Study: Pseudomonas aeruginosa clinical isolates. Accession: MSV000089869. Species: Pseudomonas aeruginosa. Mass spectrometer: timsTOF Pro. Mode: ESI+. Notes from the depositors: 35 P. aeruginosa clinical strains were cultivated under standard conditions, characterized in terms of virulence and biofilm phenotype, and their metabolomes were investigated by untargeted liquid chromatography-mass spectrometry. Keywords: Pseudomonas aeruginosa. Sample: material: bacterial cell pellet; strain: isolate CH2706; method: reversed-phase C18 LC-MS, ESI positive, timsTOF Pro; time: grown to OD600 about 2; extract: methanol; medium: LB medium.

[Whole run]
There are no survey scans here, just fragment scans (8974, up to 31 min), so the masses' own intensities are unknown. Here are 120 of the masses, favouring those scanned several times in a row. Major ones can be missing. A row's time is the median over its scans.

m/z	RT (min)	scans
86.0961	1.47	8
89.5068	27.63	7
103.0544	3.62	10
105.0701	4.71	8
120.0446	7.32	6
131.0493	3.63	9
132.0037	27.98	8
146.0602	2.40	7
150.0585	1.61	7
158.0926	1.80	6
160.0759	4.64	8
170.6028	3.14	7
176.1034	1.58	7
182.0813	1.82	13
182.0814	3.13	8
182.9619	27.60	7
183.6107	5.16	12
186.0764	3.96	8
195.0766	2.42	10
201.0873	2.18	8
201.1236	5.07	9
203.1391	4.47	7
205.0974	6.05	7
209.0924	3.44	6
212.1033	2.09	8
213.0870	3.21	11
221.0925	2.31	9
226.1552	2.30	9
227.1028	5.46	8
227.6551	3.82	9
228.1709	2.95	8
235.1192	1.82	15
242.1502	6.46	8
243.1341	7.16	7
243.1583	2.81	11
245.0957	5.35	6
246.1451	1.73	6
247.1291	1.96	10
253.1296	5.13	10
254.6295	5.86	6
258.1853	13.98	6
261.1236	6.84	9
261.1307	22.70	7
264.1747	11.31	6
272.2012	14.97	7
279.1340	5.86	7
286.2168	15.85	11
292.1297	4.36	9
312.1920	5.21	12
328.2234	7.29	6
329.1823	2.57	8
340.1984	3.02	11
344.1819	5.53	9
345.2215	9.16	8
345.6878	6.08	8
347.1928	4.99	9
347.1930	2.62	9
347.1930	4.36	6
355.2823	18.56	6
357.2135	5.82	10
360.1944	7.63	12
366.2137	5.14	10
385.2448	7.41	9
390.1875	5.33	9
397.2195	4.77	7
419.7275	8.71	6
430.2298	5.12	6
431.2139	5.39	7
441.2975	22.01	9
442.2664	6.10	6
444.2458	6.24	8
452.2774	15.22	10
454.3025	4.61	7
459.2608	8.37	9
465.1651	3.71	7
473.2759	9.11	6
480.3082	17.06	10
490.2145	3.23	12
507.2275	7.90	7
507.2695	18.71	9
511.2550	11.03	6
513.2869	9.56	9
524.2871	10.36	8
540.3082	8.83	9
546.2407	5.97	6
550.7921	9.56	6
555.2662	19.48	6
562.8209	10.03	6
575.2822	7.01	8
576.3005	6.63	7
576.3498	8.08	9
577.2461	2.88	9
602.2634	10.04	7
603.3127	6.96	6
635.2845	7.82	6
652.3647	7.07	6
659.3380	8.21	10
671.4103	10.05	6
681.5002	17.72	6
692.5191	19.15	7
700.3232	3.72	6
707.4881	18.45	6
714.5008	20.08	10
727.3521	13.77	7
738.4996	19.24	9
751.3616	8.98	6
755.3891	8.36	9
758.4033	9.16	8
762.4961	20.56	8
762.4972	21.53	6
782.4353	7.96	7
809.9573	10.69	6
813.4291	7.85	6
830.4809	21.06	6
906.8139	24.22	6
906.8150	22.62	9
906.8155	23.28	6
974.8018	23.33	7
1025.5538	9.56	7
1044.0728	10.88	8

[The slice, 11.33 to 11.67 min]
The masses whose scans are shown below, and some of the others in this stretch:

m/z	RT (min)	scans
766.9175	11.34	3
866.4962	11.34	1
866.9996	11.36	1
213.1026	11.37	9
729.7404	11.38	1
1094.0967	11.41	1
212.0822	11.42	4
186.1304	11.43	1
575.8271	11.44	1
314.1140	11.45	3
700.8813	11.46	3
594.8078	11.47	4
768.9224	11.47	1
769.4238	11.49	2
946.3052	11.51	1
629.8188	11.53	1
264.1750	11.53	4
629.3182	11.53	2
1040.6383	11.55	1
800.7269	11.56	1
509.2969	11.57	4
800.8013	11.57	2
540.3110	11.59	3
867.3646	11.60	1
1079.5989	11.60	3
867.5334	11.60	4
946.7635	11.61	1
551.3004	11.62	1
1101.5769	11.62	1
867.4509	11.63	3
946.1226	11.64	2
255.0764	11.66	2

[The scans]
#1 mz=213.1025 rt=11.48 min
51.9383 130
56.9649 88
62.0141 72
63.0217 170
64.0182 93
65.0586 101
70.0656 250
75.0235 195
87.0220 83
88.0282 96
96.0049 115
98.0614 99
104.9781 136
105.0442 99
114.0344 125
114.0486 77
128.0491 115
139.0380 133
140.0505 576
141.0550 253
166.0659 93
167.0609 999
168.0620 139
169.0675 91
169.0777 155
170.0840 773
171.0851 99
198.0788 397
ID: Ion C13H13N2O+, likely [M+H]+ of C13H12N2O; structure open.
Ranked candidates for C13H12N2O [M+H]+: 6-Methoxyharman, COc1ccc2[nH]c3c(C)nccc3c2c1 0.25 | Harmine, COc1ccc2c(c1)[nH]c1c(C)nccc12 0.23 | COc1ccc2nc3c(C)[nH]ccc-3c2c1 (in silico) 0.04 | something else 0.48
Peaks: 198.0788 C12H10N2O+• | 170.0840 C11H10N2+• | 167.0609 C11H7N2+ | 166.0659 C12H8N+ | 140.0505 C10H6N+ | 128.0491 C9H6N+ | 105.0442 C6H5N2+ | 70.0656 C4H8N+ | 64.0182 C4H2N+

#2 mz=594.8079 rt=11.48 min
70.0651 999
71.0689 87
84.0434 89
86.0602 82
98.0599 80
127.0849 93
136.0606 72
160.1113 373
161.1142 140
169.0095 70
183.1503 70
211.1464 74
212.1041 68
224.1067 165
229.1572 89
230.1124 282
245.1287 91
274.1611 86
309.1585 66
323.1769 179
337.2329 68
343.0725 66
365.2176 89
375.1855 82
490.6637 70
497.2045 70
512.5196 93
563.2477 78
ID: Fragments with one fitting formula: 98.0599 C5H8NO+, 86.0602 C4H8NO+, 70.0651 C4H8N+. Commonly read as 70.0651 (proline immonium), though other structures fit.

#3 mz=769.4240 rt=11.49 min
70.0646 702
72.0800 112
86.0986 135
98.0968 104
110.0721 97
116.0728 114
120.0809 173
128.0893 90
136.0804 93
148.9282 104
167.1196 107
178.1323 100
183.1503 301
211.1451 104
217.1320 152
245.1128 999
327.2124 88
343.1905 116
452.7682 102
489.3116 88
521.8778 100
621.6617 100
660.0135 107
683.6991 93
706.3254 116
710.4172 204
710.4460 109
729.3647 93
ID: Tentative composition C38H57N8O9+.
Ranked candidates for C38H56N8O9 [M+H]+: CCC(C)C1NC(=O)C2CCCN2C(=O)C(C(C)C)NC(=O)C(C)NC(=O)CNC(=O)C2CCCN2C(=O)C(C)NC(=O)C(Cc2ccc(O)cc2)NC1=O 0.13 | something else 0.87
Peaks: 489.3116 C31H41N2O3+ | 343.1905 C21H27O4+ | 327.2124 C13H31N2O7+ | 245.1128 C10H17N2O5+ | 211.1451 C11H19N2O2+ | 183.1503 C10H19N2O+ | 120.0809 C8H10N+ | 110.0721 C5H8N3+ | 98.0968 C6H12N+ | 72.0800 C4H10N+ | 70.0646 C4H8N+

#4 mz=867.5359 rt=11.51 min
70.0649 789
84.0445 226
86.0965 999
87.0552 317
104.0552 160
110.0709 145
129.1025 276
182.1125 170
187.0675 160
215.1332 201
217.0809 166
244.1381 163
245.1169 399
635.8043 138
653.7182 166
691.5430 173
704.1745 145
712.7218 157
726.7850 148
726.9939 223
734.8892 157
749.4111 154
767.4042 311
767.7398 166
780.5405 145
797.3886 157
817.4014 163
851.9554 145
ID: Fragments with one fitting formula: 129.1025 C6H13N2O+, 110.0709 C5H8N3+, 87.0552 C3H7N2O+, 86.0965 C5H12N+, 84.0445 C4H6NO+, 70.0649 C4H8N+. Commonly read as 86.0965 (leucine or isoleucine immonium), 84.0445 (glutamate or glutamine fragment), 70.0649 (proline immonium), though other structures fit.

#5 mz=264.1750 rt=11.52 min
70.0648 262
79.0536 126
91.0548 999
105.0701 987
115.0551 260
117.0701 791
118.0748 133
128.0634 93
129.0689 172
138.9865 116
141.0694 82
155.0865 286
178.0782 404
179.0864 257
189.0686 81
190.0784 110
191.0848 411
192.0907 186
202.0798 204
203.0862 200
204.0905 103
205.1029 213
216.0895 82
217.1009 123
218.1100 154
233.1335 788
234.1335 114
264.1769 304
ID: [M+H]+ of C19H21N, probably Nortriptyline, CNCCC=C1c2ccccc2CCc2ccccc21. Class: Dibenzocycloheptenes.
Ranked candidates for C19H21N [M+H]+: Nortriptyline, CNCCC=C1c2ccccc2CCc2ccccc21 0.71 | something else 0.29
Peaks: 264.1769 C19H22N+ (precursor) | 233.1335 C18H17+ | 218.1100 C17H14+• | 191.0848 C15H11+ | 190.0784 C15H10+• | 179.0864 C14H11+ | 178.0782 C14H10+• | 155.0865 C12H11+ | 141.0694 C11H9+ | 117.0701 C9H9+ | 115.0551 C9H7+ | 105.0701 C8H9+ | 91.0548 C7H7+ benzyl/tropylium | 79.0536 C6H7+ | 70.0648 C4H8N+

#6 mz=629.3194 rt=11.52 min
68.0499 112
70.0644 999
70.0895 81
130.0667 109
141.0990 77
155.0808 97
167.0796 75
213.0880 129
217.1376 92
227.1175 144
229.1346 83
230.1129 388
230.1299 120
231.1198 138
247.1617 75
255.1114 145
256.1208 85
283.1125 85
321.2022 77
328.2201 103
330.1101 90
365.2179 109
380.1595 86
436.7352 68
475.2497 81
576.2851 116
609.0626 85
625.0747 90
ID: Fragments with one fitting formula: 68.0499 C4H6N+.

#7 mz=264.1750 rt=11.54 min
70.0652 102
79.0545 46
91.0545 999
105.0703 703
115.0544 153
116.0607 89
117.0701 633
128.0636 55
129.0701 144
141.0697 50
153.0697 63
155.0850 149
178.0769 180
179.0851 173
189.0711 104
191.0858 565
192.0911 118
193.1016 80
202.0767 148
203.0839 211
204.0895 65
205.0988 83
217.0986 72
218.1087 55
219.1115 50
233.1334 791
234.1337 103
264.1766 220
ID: [M+H]+ of C19H21N, probably Nortriptyline, CNCCC=C1c2ccccc2CCc2ccccc21. Class: Dibenzocycloheptenes.
Ranked candidates for C19H21N [M+H]+: Nortriptyline, CNCCC=C1c2ccccc2CCc2ccccc21 0.72 | something else 0.28
Peaks: 264.1766 C19H22N+ (precursor) | 233.1334 C18H17+ | 193.1016 C15H13+ | 191.0858 C15H11+ | 179.0851 C14H11+ | 178.0769 C14H10+• | 155.0850 C12H11+ | 153.0697 C12H9+ | 141.0697 C11H9+ | 129.0701 C10H9+ | 117.0701 C9H9+ | 115.0544 C9H7+ | 105.0703 C8H9+ | 91.0545 C7H7+ benzyl/tropylium | 79.0545 C6H7+ | 70.0652 C4H8N+

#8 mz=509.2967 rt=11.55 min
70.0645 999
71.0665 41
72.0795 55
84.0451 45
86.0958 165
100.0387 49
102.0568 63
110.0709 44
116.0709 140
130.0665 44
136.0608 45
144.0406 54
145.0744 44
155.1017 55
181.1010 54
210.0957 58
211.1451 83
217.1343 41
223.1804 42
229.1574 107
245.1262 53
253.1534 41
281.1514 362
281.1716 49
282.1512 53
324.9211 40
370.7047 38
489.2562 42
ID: Ion C25H41N4O7+, likely [M+H]+ of C25H40N4O7; structure open. A better scan would help confirm this.
Peaks: 281.1716 C11H25N2O6+ | 229.1574 C14H19N3+• | 223.1804 C13H23N2O+ | 217.1343 C13H17N2O+ | 211.1451 C11H19N2O2+ | 181.1010 C14H13+ | 144.0406 C4H6N3O3+ | 136.0608 C4H10NO4+ | 116.0709 C5H10NO2+ | 110.0709 C5H8N3+ | 100.0387 C4H6NO2+ | 86.0958 C5H12N+ | 84.0451 C4H6NO+ | 70.0645 C4H8N+

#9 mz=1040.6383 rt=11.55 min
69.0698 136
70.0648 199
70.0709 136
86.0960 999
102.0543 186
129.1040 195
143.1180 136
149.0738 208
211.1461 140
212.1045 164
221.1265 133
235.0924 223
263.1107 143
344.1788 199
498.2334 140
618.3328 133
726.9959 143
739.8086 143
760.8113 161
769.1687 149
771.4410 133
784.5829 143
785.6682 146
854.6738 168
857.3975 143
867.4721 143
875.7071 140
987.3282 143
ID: Fragments with one fitting formula: 143.1180 C7H15N2O+, 86.0960 C5H12N+, 70.0648 C4H8N+, 69.0698 C5H9+. Commonly read as 86.0960 (leucine or isoleucine immonium), 70.0648 (proline immonium), though other structures fit.

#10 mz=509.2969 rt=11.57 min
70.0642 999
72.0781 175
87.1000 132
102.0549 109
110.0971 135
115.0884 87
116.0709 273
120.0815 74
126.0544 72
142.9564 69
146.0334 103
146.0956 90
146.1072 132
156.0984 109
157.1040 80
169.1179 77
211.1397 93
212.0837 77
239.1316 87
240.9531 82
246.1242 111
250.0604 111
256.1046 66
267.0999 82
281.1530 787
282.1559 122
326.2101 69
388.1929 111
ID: Ion formula C25H41N4O7+; adduct and structure open. A better scan would help confirm this.

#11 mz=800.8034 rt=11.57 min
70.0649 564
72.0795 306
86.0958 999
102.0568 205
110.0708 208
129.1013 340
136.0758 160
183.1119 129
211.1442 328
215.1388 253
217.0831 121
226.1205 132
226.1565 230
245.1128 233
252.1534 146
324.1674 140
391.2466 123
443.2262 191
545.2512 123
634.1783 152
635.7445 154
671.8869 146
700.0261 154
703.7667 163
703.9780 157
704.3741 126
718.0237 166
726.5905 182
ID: Fragments with one fitting formula: 136.0758 C8H10NO+, 110.0708 C5H8N3+, 70.0649 C4H8N+. Commonly read as 136.0758 (tyrosine immonium), 110.0708 (histidine immonium), 70.0649 (proline immonium), though other structures fit.

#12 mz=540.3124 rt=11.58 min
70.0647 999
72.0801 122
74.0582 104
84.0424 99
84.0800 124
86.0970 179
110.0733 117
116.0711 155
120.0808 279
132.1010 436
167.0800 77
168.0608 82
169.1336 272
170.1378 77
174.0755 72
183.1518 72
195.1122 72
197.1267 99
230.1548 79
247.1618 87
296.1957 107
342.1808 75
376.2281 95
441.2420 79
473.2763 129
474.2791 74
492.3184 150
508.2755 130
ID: Fragments with one fitting formula: 169.1336 C9H17N2O+, 120.0808 C8H10N+, 116.0711 C5H10NO2+, 86.0970 C5H12N+, 70.0647 C4H8N+. Commonly read as 120.0808 (phenylalanine immonium), 86.0970 (leucine or isoleucine immonium), 70.0647 (proline immonium), though other structures fit.

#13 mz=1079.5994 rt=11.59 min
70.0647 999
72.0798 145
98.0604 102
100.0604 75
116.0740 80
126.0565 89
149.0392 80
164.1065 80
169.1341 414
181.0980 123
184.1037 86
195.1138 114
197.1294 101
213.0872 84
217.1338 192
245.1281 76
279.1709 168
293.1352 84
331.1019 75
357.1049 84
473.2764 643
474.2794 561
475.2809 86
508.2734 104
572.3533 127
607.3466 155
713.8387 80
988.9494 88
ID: Fragments with one fitting formula: 169.1341 C9H17N2O+, 98.0604 C5H8NO+, 70.0647 C4H8N+. Commonly read as 70.0647 (proline immonium), though other structures fit.

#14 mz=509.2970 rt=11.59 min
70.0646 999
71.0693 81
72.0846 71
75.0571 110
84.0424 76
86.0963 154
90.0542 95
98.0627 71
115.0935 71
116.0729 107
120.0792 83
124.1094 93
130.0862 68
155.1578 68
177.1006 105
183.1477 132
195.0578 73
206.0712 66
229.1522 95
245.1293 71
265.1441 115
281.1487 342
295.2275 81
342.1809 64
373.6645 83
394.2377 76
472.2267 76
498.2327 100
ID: Ion C25H41N4O7+, likely [M+H]+ of C25H40N4O7; structure open. A better scan would help confirm this.
Peaks: 295.2275 C18H31O3+ | 245.1293 C14H17N2O2+ | 206.0712 C13H8N3+ | 130.0862 C6H12NO2+ | 90.0542 C3H8NO2+ | 86.0963 C5H12N+ | 70.0646 C4H8N+

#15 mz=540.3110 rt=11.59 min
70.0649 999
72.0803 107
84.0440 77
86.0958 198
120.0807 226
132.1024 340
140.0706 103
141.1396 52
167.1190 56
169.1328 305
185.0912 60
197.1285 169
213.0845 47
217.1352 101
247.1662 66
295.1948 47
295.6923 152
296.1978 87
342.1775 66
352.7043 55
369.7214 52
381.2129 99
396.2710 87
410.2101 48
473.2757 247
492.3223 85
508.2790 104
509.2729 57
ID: Fragments with one fitting formula: 140.0706 C7H10NO2+, 132.1024 C6H14NO2+, 120.0807 C8H10N+, 84.0440 C4H6NO+, 72.0803 C4H10N+, 70.0649 C4H8N+. Commonly read as 120.0807 (phenylalanine immonium), 70.0649 (proline immonium), though other structures fit.

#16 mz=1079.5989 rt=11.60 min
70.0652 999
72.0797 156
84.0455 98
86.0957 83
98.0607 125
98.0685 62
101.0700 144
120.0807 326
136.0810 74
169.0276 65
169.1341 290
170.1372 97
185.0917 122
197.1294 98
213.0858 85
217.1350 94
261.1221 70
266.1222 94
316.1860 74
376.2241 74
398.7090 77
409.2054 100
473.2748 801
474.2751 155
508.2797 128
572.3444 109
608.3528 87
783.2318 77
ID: Fragments with one fitting formula: 169.1341 C9H17N2O+, 120.0807 C8H10N+, 98.0607 C5H8NO+, 70.0652 C4H8N+. Commonly read as 120.0807 (phenylalanine immonium), 70.0652 (proline immonium), though other structures fit.

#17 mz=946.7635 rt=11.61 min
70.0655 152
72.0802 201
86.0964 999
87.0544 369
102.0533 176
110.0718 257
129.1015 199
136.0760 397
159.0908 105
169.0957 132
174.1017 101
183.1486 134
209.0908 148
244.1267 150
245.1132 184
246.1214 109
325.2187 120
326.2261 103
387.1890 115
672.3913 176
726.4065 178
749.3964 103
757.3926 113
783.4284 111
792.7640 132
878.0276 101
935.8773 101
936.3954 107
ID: Fragments with one fitting formula: 136.0760 C8H10NO+, 110.0718 C5H8N3+, 86.0964 C5H12N+, 70.0655 C4H8N+. Commonly read as 136.0760 (tyrosine immonium), 110.0718 (histidine immonium), 86.0964 (leucine or isoleucine immonium), though other structures fit.

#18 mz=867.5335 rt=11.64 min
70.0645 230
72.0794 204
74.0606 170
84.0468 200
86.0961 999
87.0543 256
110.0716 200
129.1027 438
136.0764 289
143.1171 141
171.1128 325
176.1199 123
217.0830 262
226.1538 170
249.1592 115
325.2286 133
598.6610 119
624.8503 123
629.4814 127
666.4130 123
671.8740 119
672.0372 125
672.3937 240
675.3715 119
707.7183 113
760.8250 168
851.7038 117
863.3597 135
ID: Fragments with one fitting formula: 171.1128 C8H15N2O2+, 136.0764 C8H10NO+, 129.1027 C6H13N2O+, 110.0716 C5H8N3+, 86.0961 C5H12N+, 74.0606 C3H8NO+. Commonly read as 136.0764 (tyrosine immonium), 110.0716 (histidine immonium), 86.0961 (leucine or isoleucine immonium), though other structures fit.

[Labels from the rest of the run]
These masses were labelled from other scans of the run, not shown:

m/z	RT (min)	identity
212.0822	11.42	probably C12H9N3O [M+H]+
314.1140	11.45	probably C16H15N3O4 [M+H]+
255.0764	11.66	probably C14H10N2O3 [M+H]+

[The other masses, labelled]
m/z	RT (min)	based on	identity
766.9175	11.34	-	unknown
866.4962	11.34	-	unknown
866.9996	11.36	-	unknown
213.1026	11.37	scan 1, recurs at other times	probably C13H12N2O [M+H]+ (perhaps background, or a peak's tail)
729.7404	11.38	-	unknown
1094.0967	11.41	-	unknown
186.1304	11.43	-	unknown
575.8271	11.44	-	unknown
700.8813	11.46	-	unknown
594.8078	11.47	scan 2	unknown
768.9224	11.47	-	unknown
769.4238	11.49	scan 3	tentatively C38H57N8O9+
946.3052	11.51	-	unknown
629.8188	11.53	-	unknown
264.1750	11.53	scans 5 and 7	likely Nortriptyline, C19H21N [M+H]+
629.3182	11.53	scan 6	unknown
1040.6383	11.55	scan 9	unknown
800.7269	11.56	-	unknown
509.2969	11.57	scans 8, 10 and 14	probably C25H40N4O7 [M+H]+
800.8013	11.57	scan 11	unknown
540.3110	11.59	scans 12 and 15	unknown
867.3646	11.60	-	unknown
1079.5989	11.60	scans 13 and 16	unknown
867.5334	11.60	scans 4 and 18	unknown
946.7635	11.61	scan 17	unknown
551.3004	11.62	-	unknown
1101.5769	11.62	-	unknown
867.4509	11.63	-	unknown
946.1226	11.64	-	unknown